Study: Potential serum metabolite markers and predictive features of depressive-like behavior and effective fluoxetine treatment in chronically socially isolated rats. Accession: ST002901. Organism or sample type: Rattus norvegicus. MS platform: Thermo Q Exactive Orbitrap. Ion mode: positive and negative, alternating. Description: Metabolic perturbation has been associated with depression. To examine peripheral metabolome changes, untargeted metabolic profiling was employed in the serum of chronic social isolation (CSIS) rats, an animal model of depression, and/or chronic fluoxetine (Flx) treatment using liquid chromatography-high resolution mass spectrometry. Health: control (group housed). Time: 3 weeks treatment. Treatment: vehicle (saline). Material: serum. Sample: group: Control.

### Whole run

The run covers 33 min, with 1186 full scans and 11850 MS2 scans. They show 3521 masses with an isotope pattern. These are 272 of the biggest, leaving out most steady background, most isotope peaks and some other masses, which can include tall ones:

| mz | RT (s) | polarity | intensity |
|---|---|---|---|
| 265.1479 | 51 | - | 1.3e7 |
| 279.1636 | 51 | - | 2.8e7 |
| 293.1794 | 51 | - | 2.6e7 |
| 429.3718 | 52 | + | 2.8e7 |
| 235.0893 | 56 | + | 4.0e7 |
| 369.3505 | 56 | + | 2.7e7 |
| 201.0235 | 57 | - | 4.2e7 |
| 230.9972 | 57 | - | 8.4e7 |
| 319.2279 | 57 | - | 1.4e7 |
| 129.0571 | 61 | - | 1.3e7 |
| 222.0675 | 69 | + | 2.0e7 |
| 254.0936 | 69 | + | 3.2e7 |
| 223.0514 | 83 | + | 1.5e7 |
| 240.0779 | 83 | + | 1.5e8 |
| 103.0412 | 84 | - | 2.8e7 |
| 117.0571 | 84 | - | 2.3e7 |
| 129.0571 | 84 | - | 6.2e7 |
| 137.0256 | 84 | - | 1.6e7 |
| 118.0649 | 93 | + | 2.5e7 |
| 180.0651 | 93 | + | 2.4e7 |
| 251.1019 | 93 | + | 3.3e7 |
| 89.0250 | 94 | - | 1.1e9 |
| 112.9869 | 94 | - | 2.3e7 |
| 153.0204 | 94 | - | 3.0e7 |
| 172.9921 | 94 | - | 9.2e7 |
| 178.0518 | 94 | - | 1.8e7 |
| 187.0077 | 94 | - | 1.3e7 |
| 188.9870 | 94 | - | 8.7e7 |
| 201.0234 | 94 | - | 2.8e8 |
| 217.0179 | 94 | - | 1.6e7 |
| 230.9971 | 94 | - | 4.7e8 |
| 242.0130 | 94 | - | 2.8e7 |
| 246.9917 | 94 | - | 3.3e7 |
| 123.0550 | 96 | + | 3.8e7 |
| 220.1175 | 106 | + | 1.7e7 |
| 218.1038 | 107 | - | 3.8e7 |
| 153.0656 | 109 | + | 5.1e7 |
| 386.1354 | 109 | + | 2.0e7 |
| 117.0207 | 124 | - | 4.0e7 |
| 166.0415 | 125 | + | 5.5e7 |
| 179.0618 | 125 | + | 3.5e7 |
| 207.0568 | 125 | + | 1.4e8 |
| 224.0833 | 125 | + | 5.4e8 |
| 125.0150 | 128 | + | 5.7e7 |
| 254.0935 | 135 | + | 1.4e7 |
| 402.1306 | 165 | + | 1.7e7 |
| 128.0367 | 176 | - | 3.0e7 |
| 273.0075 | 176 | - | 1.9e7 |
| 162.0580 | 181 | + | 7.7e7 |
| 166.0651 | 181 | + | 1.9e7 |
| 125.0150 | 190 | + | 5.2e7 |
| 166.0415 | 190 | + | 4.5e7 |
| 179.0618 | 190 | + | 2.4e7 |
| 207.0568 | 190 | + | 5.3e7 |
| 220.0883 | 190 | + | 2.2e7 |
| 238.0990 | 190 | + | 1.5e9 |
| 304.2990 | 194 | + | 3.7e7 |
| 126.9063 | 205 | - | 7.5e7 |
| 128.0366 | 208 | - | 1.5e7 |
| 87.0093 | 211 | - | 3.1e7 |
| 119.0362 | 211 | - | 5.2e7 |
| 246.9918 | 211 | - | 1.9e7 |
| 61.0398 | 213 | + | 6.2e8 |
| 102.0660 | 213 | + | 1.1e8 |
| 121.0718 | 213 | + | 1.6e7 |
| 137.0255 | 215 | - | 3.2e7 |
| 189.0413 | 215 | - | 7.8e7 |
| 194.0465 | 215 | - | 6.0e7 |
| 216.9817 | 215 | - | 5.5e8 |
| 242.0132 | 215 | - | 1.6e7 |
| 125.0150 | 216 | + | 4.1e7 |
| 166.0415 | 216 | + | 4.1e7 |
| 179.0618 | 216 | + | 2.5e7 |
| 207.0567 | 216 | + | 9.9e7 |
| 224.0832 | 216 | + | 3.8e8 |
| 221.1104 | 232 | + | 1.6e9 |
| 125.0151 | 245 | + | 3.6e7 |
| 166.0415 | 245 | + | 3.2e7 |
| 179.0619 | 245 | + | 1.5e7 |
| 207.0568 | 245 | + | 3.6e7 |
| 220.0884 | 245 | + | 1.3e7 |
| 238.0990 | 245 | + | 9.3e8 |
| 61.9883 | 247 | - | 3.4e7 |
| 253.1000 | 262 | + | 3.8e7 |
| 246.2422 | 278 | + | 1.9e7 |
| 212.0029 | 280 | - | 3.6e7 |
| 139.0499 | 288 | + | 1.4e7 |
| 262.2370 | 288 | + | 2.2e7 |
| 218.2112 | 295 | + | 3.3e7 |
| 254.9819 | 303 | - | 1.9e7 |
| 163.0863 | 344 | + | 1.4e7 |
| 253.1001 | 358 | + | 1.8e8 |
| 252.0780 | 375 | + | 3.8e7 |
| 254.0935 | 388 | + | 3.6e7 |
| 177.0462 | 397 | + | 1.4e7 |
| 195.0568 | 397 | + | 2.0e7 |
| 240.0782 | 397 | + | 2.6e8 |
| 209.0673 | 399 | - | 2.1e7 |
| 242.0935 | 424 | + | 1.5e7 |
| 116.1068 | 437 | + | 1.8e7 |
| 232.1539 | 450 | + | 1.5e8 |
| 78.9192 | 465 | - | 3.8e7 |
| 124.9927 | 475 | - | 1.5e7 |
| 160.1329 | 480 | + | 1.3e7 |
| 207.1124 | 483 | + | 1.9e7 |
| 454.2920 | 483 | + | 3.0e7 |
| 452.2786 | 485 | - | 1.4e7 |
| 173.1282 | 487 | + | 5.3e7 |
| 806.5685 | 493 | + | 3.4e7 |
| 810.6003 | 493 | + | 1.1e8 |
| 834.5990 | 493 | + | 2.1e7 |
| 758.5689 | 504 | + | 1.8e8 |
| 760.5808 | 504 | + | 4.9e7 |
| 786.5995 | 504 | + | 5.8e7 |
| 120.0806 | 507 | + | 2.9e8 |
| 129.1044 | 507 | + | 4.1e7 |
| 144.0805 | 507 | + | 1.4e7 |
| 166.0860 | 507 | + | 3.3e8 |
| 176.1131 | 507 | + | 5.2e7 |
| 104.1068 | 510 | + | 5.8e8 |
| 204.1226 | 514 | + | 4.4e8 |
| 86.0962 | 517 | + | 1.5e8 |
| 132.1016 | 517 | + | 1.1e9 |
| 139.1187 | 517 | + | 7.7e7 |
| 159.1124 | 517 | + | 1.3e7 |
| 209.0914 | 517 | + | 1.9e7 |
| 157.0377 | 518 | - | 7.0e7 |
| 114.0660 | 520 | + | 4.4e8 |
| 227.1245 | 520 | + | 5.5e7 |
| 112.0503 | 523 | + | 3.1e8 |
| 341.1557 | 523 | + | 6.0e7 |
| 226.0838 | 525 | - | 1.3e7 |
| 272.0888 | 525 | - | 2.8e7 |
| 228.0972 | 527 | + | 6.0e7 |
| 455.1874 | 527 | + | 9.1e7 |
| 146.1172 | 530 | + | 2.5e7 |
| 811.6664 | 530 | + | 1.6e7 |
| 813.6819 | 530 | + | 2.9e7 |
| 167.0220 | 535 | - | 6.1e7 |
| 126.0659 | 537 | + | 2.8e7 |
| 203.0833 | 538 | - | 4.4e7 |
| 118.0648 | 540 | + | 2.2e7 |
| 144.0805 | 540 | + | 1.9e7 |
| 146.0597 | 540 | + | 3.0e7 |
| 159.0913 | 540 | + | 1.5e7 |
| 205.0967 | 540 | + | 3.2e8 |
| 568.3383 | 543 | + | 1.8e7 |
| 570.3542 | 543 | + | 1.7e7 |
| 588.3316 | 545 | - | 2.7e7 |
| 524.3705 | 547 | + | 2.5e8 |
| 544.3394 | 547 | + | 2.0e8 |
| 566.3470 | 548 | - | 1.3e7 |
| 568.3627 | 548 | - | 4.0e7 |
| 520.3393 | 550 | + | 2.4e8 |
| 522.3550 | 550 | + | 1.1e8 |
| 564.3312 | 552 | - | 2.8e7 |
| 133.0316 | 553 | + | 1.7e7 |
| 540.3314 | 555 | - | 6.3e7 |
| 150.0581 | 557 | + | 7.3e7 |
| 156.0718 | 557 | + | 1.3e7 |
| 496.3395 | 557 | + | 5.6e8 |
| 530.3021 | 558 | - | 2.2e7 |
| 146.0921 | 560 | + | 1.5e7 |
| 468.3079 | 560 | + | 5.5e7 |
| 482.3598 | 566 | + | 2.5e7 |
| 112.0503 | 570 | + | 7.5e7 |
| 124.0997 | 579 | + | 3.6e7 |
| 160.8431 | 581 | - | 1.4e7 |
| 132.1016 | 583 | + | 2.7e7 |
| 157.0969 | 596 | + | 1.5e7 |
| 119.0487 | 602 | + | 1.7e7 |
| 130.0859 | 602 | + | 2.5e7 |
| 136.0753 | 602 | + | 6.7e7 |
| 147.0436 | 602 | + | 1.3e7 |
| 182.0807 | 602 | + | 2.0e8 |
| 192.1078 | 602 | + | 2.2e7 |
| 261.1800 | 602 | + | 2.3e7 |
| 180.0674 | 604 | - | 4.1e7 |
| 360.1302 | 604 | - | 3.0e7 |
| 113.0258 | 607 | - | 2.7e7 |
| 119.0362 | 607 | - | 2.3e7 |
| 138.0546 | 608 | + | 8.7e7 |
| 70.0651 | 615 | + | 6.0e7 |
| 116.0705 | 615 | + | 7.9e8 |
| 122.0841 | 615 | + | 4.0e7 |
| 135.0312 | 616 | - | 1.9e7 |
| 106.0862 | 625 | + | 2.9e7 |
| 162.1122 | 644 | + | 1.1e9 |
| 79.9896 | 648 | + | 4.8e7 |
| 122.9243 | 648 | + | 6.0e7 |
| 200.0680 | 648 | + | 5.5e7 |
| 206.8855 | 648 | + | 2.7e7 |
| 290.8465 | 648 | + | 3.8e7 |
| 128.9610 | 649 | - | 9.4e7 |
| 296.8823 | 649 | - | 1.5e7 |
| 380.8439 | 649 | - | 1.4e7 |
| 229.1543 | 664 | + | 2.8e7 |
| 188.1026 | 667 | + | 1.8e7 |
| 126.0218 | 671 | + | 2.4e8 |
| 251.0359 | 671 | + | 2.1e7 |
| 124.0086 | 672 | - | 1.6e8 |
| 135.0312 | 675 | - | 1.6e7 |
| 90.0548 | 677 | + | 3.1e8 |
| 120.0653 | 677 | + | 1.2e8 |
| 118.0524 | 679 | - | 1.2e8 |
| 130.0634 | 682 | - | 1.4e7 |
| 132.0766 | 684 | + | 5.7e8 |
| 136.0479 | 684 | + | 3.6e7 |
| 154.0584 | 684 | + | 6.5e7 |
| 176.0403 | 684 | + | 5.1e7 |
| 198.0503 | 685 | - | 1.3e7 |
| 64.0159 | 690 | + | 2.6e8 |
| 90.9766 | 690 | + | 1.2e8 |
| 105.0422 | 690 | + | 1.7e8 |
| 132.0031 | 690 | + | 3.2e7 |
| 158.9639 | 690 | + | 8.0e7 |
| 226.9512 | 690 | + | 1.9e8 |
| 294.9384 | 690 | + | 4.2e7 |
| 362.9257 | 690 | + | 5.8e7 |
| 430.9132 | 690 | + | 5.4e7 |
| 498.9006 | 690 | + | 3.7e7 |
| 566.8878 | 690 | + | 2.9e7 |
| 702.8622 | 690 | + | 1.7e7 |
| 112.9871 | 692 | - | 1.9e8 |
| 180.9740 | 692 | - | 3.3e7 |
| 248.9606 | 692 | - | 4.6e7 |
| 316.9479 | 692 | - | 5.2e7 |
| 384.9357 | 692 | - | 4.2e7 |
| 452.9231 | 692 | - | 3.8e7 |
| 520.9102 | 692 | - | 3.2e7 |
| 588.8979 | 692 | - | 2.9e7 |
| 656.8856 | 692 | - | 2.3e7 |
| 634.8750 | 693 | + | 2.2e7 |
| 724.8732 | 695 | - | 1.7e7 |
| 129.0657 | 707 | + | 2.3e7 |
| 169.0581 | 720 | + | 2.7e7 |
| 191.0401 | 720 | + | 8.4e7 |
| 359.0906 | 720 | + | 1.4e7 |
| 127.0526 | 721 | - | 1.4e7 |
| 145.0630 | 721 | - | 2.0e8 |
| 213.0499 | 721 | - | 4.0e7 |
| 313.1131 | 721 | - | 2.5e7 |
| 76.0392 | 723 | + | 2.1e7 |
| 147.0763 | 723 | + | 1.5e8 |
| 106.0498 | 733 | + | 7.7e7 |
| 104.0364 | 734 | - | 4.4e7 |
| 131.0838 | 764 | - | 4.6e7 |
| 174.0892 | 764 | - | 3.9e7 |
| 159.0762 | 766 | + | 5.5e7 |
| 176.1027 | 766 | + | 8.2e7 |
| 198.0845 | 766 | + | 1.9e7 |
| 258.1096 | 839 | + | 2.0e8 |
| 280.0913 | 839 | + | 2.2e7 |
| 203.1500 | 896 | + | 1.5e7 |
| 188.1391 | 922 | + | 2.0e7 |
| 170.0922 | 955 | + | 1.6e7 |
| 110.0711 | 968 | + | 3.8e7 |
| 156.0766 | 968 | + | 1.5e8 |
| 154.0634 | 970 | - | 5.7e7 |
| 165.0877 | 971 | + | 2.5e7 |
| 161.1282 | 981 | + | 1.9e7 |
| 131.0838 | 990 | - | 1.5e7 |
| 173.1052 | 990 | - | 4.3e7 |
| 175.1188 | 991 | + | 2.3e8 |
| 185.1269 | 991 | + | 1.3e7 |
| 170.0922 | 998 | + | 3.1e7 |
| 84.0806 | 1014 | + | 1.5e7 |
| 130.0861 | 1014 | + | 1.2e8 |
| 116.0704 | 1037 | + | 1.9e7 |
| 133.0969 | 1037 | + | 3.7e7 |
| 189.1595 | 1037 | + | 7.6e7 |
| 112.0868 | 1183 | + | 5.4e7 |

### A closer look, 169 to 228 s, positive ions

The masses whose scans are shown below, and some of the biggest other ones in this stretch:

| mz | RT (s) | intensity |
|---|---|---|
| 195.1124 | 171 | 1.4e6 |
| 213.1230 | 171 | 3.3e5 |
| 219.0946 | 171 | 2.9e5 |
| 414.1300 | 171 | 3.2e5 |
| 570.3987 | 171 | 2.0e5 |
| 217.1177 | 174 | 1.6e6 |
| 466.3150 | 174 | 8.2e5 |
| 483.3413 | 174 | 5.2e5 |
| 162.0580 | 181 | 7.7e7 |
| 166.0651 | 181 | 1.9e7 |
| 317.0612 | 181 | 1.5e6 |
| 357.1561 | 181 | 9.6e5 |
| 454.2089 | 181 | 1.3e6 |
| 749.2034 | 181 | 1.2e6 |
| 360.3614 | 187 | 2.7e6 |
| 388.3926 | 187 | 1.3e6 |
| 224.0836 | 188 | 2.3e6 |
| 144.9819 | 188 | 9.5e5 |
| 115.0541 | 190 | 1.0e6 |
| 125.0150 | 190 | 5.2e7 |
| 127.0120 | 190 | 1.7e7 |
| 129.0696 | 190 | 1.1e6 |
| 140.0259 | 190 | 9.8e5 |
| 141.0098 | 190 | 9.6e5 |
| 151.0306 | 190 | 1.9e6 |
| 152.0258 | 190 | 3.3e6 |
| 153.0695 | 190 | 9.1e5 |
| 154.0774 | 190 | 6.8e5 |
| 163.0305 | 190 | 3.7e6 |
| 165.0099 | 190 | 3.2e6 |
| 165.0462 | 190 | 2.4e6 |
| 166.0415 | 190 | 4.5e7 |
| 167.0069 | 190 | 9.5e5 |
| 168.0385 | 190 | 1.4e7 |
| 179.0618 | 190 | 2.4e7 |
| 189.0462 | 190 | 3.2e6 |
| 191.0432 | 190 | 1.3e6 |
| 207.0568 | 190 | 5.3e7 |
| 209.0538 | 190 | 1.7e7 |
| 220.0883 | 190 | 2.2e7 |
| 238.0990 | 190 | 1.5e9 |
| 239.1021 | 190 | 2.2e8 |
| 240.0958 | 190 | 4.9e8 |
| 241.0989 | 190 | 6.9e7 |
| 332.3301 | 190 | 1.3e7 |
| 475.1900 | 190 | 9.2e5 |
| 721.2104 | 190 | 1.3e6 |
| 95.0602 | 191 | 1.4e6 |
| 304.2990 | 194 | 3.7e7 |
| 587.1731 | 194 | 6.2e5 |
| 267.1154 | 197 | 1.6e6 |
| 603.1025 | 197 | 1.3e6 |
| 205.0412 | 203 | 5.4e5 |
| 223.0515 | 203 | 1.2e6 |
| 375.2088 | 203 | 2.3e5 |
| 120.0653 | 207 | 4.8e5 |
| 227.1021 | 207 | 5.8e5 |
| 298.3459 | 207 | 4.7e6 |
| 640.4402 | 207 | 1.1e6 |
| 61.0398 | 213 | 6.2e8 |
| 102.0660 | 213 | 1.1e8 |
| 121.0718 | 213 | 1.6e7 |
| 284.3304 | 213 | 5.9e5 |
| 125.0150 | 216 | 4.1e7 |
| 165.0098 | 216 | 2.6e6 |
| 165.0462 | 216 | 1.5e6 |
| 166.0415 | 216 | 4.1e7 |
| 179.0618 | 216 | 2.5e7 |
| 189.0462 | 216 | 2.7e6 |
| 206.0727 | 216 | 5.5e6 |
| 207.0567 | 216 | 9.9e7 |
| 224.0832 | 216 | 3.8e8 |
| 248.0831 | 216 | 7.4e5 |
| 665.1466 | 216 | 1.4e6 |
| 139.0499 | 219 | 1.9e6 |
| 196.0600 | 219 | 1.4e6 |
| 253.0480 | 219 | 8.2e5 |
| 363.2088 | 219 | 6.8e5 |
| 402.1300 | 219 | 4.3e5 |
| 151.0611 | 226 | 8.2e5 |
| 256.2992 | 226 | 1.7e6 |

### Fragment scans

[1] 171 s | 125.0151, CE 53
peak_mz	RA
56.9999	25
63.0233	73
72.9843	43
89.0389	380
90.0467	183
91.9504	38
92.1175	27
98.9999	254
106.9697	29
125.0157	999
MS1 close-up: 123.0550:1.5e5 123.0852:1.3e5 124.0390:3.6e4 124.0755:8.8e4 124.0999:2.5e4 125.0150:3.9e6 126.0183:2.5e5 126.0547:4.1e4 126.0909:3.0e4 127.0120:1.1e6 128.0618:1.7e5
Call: Ion formula C7H6Cl+; adduct and structure open. (p = 0.99).
Peak formulas, by exact mass:
63.0233: C5H3+
72.9843: C3H2Cl+
89.0389: C7H5+
90.0467: C7H6+•
98.9999: C5H4Cl+
125.0157: C7H6Cl+ precursor

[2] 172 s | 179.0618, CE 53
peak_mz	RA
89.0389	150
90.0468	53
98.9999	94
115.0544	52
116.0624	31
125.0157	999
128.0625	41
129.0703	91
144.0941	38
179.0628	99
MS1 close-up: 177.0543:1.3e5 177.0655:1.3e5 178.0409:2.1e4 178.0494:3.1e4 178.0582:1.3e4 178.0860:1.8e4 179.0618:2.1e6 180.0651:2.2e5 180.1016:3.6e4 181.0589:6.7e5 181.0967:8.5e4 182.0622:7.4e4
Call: Ion formula C11H12Cl+; adduct and structure open. (p = 0.99). Likely class: Benzene and substituted derivatives.
Peak formulas, by exact mass:
89.0389: C7H5+
98.9999: C5H4Cl+
115.0544: C9H7+
125.0157: C7H6Cl+
129.0703: C10H9+
179.0628: C11H12Cl+ precursor

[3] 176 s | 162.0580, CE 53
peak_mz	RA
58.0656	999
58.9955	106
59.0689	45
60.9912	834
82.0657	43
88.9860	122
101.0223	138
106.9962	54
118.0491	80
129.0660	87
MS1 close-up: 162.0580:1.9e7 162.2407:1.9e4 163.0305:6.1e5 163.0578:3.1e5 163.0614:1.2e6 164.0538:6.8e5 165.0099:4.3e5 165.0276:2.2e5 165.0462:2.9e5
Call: Likely formula C6H11NO2S ([M+H]+, ion C6H12NO2S+). (p = 0.97). Likely class: Carboxylic acids and derivatives.
Peak formulas, by exact mass:
58.0656: C3H8N+
58.9955: C2H3S+
82.0657: C5H8N+
Structure candidates for C6H11NO2S [M+H]+, most likely first:
CC1(C)NC(C(=O)O)CS1 0.33
2-ethyl-1,3-thiazolidine-4-carboxylic acid, CCC1NC(C(=O)O)CS1 0.13
none of these 0.54

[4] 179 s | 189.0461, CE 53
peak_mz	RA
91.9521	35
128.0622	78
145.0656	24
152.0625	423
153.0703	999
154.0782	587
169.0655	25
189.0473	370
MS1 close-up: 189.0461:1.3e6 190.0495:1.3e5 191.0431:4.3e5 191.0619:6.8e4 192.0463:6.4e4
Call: Ion formula C12H10Cl+; adduct and structure open. (p = 0.99).
Peak formulas, by exact mass:
153.0703: C12H9+
154.0782: C12H10+•
189.0473: C12H10Cl+ precursor
Structure candidates, most likely first:
1-(8-chloronaphthalen-1-yl)ethanol, CC(O)c1cccc2cccc(Cl)c12 as [M+H-H2O]+ 0.14
Clc1ccc(-c2ccccc2)cc1 as [M+H]+ 0.05
none of these 0.81

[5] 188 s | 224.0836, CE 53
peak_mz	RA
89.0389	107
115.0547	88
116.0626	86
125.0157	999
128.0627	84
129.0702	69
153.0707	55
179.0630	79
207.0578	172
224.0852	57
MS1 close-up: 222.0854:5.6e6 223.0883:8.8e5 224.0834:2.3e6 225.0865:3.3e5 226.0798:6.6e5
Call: [M+H]+ of C12H14ClNO. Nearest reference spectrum Norketamine, NC1(c2ccccc2Cl)CCCCC1=O; the fit is partial, so an isomer is as likely. Compound class: Benzene and substituted derivatives.
Peak formulas, by exact mass:
115.0547: C9H7+
125.0157: C7H6Cl+
129.0702: C10H9+
179.0630: C11H12Cl+
207.0578: C12H12ClO+
224.0852: C12H15ClNO+ precursor

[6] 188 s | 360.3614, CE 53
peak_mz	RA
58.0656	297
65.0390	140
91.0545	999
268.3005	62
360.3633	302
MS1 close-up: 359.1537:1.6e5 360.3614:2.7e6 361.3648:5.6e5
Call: [M]+ of C25H46N: Cetalkonium, CCCCCCCCCCCCCCCC[N+](C)(C)Cc1ccccc1, or an isomer much like it. (p = 0.96). Likely class: Benzene and substituted derivatives.
Peak formulas, by exact mass:
58.0656: C3H8N+
65.0390: C5H5+
91.0545: C7H7+
268.3005: C18H38N+
360.3633: C25H46N+ precursor

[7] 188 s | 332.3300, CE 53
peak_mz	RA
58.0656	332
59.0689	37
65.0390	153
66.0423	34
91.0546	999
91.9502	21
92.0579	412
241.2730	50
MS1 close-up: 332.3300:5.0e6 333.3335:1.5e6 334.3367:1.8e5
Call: [M]+ of C23H42N: Benzyl-dimethyl-tetradecylammonium, CCCCCCCCCCCCCC[N+](C)(C)Cc1ccccc1, or an isomer much like it. (p = 0.95). Likely class: Benzene and substituted derivatives.
Peak formulas, by exact mass:
58.0656: C3H8N+
65.0390: C5H5+
91.0546: C7H7+

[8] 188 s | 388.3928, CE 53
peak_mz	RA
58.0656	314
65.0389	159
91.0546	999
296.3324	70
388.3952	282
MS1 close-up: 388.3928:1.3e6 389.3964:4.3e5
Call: Ion formula C27H50N+; adduct and structure open. (p = 1.00). Likely class: Benzene and substituted derivatives.
Peak formulas, by exact mass:
58.0656: C3H8N+
65.0389: C5H5+
91.0546: C7H7+
296.3324: C20H42N+
388.3952: C27H50N+ precursor

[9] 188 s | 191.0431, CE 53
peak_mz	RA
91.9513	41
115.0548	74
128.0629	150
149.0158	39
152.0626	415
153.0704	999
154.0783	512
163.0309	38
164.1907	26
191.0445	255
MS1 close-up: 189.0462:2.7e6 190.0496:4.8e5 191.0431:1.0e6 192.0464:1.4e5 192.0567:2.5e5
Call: Ion formula C12H10Cl+; adduct and structure open. The selected precursor is its M+2 isotope peak. (p = 0.92)

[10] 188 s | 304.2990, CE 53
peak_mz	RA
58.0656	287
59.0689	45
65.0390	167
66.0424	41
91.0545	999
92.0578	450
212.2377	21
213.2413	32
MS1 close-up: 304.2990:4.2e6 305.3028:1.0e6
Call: [M]+ of C21H38N: Benzododecinium, CCCCCCCCCCCC[N+](C)(C)Cc1ccccc1, or an isomer much like it. (p = 0.99). Likely class: Benzene and substituted derivatives.
Peak formulas, by exact mass:
58.0656: C3H8N+
65.0390: C5H5+
91.0545: C7H7+

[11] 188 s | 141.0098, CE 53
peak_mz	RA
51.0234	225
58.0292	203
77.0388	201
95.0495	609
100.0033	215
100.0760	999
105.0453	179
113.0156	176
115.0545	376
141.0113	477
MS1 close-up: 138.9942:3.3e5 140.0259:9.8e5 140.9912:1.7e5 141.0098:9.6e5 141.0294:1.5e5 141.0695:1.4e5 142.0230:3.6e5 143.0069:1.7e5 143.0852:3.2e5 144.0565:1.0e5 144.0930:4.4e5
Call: Tentative composition C7H6ClO+. The call may need more than this one scan. Some main peaks are unassigned, so the spectrum may be mixed.

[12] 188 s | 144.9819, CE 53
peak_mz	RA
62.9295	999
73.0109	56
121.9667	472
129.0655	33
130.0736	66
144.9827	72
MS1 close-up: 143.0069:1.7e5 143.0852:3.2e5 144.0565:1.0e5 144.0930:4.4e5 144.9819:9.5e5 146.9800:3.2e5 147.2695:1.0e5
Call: Reads as inorganic or metal-containing ion. (p = 0.65)

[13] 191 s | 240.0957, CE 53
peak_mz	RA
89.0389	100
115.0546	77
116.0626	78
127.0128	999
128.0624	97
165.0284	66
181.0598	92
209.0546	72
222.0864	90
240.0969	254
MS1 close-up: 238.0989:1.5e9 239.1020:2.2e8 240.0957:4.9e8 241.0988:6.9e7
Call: Ion formula C13H17ClNO+; adduct and structure open. The selected precursor is its M+2 isotope peak.

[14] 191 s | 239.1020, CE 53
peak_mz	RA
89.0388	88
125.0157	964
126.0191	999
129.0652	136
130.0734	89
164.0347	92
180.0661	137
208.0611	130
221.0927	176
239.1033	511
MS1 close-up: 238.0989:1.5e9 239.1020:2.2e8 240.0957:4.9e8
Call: Tentative composition C11H15N2O4+. This scan alone may not settle the call. (p = 0.81).
Peak formulas, by exact mass:
89.0388: C7H5+
126.0191: C5H4NO3+
164.0347: C8H6NO3+
180.0661: C9H10NO3+
208.0611: C10H10NO4+
221.0927: C11H13N2O3+
239.1033: C11H15N2O4+ precursor

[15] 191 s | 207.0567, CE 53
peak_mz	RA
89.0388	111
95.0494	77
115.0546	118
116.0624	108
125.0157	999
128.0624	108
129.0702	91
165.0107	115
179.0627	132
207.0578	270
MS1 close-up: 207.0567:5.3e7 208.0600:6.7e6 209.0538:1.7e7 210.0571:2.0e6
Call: Ion formula C12H12ClO+; adduct and structure open. (p = 0.99).
Peak formulas, by exact mass:
89.0388: C7H5+
95.0494: C6H7O+
115.0546: C9H7+
116.0624: C9H8+•
125.0157: C7H6Cl+
128.0624: C10H8+•
129.0702: C10H9+
165.0107: C9H6ClO+
179.0627: C11H12Cl+
207.0578: C12H12ClO+ precursor
Structure candidates for C12H13ClO2 [M+H-H2O]+, most likely first:
2-(2-chlorophenyl)-2-hydroxycyclohexan-1-one, O=C1CCCCC1(O)c1ccccc1Cl 0.15
none of these 0.85

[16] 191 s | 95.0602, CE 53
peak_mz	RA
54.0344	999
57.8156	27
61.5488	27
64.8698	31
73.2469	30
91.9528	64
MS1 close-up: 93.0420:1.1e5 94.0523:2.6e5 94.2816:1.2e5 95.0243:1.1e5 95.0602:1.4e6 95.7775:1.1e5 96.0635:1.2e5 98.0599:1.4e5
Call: Ion formula C5H7N2+; adduct and structure open. (p = 1.00).
Peak formulas, by exact mass:
54.0344: C3H4N+

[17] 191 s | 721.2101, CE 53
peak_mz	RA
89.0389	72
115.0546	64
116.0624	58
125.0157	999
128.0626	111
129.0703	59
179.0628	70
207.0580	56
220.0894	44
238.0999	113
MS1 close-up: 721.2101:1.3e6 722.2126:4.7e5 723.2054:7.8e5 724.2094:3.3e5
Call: Tentative formulas, best first: C31H42ClO17+, score 0.08. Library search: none.

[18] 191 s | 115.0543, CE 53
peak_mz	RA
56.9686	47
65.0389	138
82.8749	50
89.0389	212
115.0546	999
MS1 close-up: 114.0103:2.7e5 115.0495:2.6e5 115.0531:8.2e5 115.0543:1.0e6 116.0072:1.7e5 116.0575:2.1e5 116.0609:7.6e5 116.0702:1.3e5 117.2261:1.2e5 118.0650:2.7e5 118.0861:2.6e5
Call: Tentative composition C9H7+. (p = 0.68) The spectrum may be mixed.
Peak formulas, by exact mass:
65.0389: C5H5+
89.0389: C7H5+
115.0546: C9H7+ precursor
Structure candidates for C9H6 [M+H]+, most likely first:
tricyclo[4.3.0.02,5]nona-1(6),2(5),3,7-tetraene, C1=Cc2c(c3ccc2=3)C1 0.13
tricyclo[3.2.1.12,4]nona-1(8),2,4(9),5-tetraene, C1=c2cc(c3cc2c3)C1 0.04
none of these 0.83

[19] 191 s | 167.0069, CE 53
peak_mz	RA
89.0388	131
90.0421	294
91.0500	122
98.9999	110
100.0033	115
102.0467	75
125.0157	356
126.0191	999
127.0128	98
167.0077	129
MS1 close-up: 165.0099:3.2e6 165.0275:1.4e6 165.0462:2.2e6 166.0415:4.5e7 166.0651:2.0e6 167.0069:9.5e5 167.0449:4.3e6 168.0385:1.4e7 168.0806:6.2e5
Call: Formula: undetermined. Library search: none. The spectrum may be mixed.

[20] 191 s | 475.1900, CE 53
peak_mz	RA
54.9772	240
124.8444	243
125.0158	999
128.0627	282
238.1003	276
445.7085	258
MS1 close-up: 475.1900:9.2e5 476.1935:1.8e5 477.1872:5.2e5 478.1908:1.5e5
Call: Tentatively Ketamine, CNC1(c2ccccc2Cl)CCCCC1=O (C13H16ClNO, [2M+H]+). Another ion of the same compound would help confirm this. (p = 0.64).
Peak formulas, by exact mass:
125.0158: C7H6Cl+
128.0627: C10H8+•
238.1003: C13H17ClNO+

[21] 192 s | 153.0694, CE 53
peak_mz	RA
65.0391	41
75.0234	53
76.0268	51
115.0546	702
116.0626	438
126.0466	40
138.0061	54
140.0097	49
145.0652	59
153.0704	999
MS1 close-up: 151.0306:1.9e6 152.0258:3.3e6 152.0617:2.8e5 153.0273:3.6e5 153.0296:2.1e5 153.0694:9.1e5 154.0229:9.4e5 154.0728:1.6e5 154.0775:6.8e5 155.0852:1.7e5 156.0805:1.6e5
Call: This mass peaks at the same time as that of scan 4, whose fragments include this mass, so it may be a piece formed before the scan. From this scan alone: Ion formula C12H9+; adduct and structure open. Possibly formed in the source. (p = 0.98).
Peak formulas, by exact mass:
65.0391: C5H5+
115.0546: C9H7+
153.0704: C12H9+ precursor

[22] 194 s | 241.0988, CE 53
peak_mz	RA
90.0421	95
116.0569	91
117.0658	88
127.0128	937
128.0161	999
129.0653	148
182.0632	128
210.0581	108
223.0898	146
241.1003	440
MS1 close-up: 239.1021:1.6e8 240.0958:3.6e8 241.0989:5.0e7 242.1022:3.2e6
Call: Tentative composition C11H15N2O4+. The selected precursor is its M+2 isotope peak.

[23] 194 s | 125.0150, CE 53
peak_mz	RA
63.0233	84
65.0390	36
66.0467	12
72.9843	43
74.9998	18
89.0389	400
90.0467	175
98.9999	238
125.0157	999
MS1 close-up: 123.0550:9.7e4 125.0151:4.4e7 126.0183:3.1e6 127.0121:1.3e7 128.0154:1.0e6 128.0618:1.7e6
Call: Appears at about the same time as scan 15, which has this ion among its fragments, so it may be a piece broken off in the ion source. Without that clue: Ion formula C7H6Cl+; adduct and structure open. (p = 0.99).
Peak formulas, by exact mass:
63.0233: C5H3+
65.0390: C5H5+
72.9843: C3H2Cl+
74.9998: C3H4Cl+
89.0389: C7H5+
90.0467: C7H6+•
98.9999: C5H4Cl+
125.0157: C7H6Cl+ precursor

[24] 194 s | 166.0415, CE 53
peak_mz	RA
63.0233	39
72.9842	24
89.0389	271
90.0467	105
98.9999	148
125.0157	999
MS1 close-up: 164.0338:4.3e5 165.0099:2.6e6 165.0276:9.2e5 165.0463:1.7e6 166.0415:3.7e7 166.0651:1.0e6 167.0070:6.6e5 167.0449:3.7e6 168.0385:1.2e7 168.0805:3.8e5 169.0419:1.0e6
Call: Ion formula C9H9ClN+; adduct and structure open. (p = 0.99). Likely class: Benzene and substituted derivatives.
Peak formulas, by exact mass:
89.0389: C7H5+
90.0467: C7H6+•
98.9999: C5H4Cl+
125.0157: C7H6Cl+

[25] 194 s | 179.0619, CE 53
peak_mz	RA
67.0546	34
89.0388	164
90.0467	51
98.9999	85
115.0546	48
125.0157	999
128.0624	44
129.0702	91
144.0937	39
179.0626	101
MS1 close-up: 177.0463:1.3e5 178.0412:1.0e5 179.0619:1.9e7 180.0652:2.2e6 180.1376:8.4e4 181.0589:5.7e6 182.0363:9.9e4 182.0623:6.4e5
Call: Ion formula C11H12Cl+; adduct and structure open. (p = 0.99). Likely class: Benzene and substituted derivatives.
Peak formulas, by exact mass:
89.0388: C7H5+
98.9999: C5H4Cl+
115.0546: C9H7+
125.0157: C7H6Cl+
129.0702: C10H9+
179.0626: C11H12Cl+ precursor

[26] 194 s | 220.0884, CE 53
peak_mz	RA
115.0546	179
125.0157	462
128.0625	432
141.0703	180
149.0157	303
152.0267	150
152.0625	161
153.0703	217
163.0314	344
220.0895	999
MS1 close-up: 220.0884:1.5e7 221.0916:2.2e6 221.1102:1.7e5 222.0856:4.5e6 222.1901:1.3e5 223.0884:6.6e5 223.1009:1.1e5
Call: Appears at about the same time as scan 20, and together they fit one molecule, C13H16ClNO, as [2M+H]+ there and [M+H-H2O]+ here. The ion is then C13H15ClN+.
Peak formulas, by exact mass:
115.0546: C9H7+
125.0157: C7H6Cl+
128.0625: C10H8+•
141.0703: C11H9+
149.0157: C9H6Cl+
152.0267: C8H7ClN+
163.0314: C10H8Cl+
220.0895: C13H15ClN+ precursor

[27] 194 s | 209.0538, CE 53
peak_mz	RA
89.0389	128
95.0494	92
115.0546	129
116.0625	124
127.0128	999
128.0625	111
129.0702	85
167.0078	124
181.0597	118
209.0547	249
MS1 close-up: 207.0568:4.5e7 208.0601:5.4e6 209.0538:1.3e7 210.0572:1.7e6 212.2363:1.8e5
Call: Ion formula C12H12ClO+; adduct and structure open. The selected precursor is its M+2 isotope peak.

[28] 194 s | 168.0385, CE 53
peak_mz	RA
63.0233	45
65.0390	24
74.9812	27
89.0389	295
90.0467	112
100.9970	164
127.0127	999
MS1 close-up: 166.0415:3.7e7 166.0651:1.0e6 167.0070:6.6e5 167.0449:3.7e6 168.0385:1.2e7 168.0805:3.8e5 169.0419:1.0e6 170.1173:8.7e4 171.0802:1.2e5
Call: Ion formula C9H9ClN+; adduct and structure open. The selected precursor is its M+2 isotope peak.

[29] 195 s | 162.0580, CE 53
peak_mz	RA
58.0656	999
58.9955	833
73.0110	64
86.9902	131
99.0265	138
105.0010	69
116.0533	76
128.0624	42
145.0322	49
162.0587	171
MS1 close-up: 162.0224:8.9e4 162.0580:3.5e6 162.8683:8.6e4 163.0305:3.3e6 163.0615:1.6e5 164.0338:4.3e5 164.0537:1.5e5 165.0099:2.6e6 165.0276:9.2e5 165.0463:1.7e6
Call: Likely formula C6H11NO2S ([M+H]+, ion C6H12NO2S+). (p = 1.00). Likely class: Carboxylic acids and derivatives.
Peak formulas, by exact mass:
58.0656: C3H8N+
58.9955: C2H3S+
73.0110: C3H5S+
86.9902: C3H3OS+
99.0265: C5H7S+
105.0010: C3H5O2S+
116.0533: C5H10NS+
145.0322: C6H9O2S+
162.0587: C6H12NO2S+ precursor
Structure candidates for C6H11NO2S [M+H]+, most likely first:
CC1(C)NC(C(=O)O)CS1 0.29
2-ethyl-1,3-thiazolidine-4-carboxylic acid, CCC1NC(C(=O)O)CS1 0.24
6-methylthiomorpholine-3-carboxylic acid, CC1CNC(C(=O)O)CS1 0.04
none of these 0.43

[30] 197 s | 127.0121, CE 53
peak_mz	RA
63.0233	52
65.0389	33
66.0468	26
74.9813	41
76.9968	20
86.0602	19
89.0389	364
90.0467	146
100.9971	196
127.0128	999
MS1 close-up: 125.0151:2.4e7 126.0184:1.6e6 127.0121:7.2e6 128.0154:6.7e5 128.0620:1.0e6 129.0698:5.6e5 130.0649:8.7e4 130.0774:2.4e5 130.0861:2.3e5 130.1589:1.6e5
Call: Ion formula C7H6Cl+; adduct and structure open. The selected precursor is its M+2 isotope peak. (p = 0.96)

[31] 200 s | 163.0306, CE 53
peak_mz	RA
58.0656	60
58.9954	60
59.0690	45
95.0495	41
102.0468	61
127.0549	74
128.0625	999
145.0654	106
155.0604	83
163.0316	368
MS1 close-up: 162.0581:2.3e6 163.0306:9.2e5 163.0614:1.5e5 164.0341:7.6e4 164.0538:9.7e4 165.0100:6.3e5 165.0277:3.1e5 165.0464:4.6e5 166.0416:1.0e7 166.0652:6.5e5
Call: Likely formula C10H7Cl ([M+H]+, ion C10H8Cl+). (p = 0.98).
Peak formulas, by exact mass:
127.0549: C10H7+
128.0625: C10H8+•
163.0316: C10H8Cl+ precursor

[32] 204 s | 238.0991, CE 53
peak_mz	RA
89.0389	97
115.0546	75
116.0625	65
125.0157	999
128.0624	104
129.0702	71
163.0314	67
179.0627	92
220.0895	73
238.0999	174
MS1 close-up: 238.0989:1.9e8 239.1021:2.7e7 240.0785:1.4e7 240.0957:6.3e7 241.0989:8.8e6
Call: This mass peaks at the same time as that of scan 20, and together they fit one molecule, C13H16ClNO, as [2M+H]+ there and [M+H]+ here. Neutral formula C13H16ClNO ([M+H]+); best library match Ketamine, SMILES C1CCCC(NC)(c2ccccc2Cl)C1=O. Compound class: Benzenoids > Benzene and substituted derivatives.
Peak formulas, by exact mass:
89.0389: C7H5+
115.0546: C9H7+
125.0157: C7H6Cl+ chlorobenzyl
128.0624: C10H8+•
129.0702: C10H9+
163.0314: C10H8Cl+
238.0999: C13H17ClNO+ precursor

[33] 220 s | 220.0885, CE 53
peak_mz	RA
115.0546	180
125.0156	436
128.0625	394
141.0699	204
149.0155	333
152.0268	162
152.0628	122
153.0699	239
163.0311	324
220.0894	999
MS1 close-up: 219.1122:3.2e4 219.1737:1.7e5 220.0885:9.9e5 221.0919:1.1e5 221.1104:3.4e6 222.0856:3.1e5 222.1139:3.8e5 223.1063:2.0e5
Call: This mass peaks at the same time as that of scan 32, and the two masses fit one molecule, C13H16ClNO, as [M+H]+ there and [M+H-H2O]+ here. So this ion is probably C13H15ClN+.
Peak formulas, by exact mass:
115.0546: C9H7+
125.0156: C7H6Cl+
128.0625: C10H8+•
141.0699: C11H9+
149.0155: C9H6Cl+
152.0268: C8H7ClN+
163.0311: C10H8Cl+
220.0894: C13H15ClN+ precursor

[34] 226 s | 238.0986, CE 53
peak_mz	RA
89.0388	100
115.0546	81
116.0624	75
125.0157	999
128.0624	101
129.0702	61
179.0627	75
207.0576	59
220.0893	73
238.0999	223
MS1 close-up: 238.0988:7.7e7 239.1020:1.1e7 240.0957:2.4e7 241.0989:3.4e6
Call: This mass peaks at the same time as that of scan 20, and the two masses fit one molecule, C13H16ClNO, as [2M+H]+ there and [M+H]+ here. [M+H]+, C13H16ClNO, CNC1(c2ccccc2Cl)CCCCC1=O, Ketamine [level 2]. Compound class: Benzenoids > Benzene and substituted derivatives.
Peak formulas, by exact mass:
89.0388: C7H5+
115.0546: C9H7+
125.0157: C7H6Cl+ chlorobenzyl
128.0624: C10H8+•
129.0702: C10H9+
238.0999: C13H17ClNO+ precursor

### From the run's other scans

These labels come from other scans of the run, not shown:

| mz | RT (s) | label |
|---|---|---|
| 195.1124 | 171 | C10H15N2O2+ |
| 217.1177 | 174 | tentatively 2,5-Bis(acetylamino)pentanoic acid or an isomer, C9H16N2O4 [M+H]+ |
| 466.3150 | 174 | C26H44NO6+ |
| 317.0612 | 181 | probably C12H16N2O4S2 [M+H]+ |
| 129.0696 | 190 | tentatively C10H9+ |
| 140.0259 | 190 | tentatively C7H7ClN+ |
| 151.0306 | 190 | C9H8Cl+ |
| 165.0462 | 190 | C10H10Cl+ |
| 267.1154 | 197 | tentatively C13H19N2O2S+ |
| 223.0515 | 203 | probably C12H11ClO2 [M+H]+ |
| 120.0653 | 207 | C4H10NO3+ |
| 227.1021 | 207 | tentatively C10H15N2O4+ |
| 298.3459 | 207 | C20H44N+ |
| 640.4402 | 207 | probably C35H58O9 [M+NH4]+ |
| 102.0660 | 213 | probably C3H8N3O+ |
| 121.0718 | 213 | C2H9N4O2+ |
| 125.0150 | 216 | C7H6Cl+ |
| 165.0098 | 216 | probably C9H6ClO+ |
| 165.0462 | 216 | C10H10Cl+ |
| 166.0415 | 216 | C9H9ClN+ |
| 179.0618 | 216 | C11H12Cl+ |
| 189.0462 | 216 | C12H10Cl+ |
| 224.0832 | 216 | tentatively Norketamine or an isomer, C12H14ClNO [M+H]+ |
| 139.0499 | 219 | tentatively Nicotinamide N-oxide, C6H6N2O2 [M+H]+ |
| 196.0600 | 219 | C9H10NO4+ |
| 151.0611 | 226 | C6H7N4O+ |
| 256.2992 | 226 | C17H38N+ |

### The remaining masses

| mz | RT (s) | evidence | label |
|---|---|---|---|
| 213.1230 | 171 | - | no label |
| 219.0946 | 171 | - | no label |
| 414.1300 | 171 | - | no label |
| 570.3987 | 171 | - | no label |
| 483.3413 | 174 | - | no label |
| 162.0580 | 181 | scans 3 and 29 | probably C6H11NO2S [M+H]+ |
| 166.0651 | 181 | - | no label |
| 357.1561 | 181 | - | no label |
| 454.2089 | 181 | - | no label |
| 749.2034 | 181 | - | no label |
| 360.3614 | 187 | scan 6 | Cetalkonium or an isomer, C25H46N [M]+, usually a lab contaminant |
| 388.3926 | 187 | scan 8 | C27H50N+ |
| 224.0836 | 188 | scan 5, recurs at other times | tentatively Norketamine or an isomer, C12H14ClNO [M+H]+ (perhaps background, or a peak's tail) |
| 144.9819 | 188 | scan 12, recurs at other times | probably an inorganic or metal-containing ion (perhaps background, or a peak's tail) |
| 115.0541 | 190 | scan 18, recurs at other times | tentatively C9H7+ (the spectrum may be mixed) (perhaps background, or a peak's tail) |
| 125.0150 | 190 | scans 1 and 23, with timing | C7H6Cl+, probably an in-source fragment of the molecule that gives 238.0990 (putatively Ketamine) |
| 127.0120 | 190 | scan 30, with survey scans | probably an isotope peak of 125.0150 |
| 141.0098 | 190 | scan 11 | tentatively C7H6ClO+ (the spectrum may be mixed) |
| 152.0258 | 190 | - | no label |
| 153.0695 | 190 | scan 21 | C12H9+ |
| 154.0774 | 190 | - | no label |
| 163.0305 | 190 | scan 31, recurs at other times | probably C10H7Cl [M+H]+ (perhaps background, or a peak's tail) |
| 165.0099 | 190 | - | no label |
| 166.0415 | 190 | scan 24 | C9H9ClN+ |
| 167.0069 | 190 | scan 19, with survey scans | probably an isotope peak of 165.0099 |
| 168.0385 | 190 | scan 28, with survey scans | probably an isotope peak of 166.0415 |
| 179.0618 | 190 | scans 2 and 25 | C11H12Cl+ |
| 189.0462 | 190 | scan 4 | C12H10Cl+ |
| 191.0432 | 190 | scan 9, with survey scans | probably an isotope peak of 189.0462 |
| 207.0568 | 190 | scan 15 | C12H12ClO+ |
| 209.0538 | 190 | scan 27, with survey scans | probably an isotope peak of 207.0568 |
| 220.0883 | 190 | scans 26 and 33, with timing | probably [M+H-H2O]+ of the molecule that gives 238.0990 (putatively Ketamine) |
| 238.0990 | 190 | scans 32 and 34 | putatively Ketamine, C13H16ClNO [M+H]+ |
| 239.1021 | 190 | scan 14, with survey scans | probably an isotope peak of 238.0990, and not the ion that its scan alone suggests |
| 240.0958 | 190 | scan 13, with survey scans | probably an isotope peak of 238.0990 |
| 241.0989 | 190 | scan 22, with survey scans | probably an isotope peak of 238.0990 |
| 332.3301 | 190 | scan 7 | Benzyl-dimethyl-tetradecylammonium or an isomer, C23H42N [M]+, usually a lab contaminant |
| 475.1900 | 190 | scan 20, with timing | probably [2M+H]+ of the molecule that gives 238.0990 (putatively Ketamine) |
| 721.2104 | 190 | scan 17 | no label |
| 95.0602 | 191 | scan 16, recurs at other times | C5H7N2+ (perhaps background, or a peak's tail) |
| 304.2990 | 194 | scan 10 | Benzododecinium or an isomer, C21H38N [M]+, usually a lab contaminant |
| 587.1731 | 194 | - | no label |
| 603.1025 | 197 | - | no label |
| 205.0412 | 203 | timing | probably [M+H-H2O]+ of the molecule that gives 223.0515 (C12H11ClO2) |
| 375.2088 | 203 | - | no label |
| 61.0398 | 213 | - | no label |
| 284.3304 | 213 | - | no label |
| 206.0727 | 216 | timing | probably [M+H-H2O]+ of the molecule that gives 224.0832 (tentatively Norketamine or an isomer) |
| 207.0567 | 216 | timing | probably [M+H-NH3]+ of the molecule that gives 224.0832 (tentatively Norketamine or an isomer) |
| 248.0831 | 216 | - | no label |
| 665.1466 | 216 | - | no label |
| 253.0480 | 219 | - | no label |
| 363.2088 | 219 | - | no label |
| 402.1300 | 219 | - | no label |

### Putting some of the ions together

- At 190 s, 4 masses probably come from one molecule, putatively Ketamine (C13H16ClNO): 238.0990 [M+H]+, 220.0883 [M+H-H2O]+, 475.1900 [2M+H]+ and 125.0150 fragment.
- At 203 s, 2 masses probably come from one molecule, C12H11ClO2: 223.0515 [M+H]+ and 205.0412 [M+H-H2O]+.
- At 216 s, 3 masses probably come from one molecule, tentatively Norketamine or an isomer (C12H14ClNO): 224.0832 [M+H]+, 206.0727 [M+H-H2O]+ and 207.0567 [M+H-NH3]+.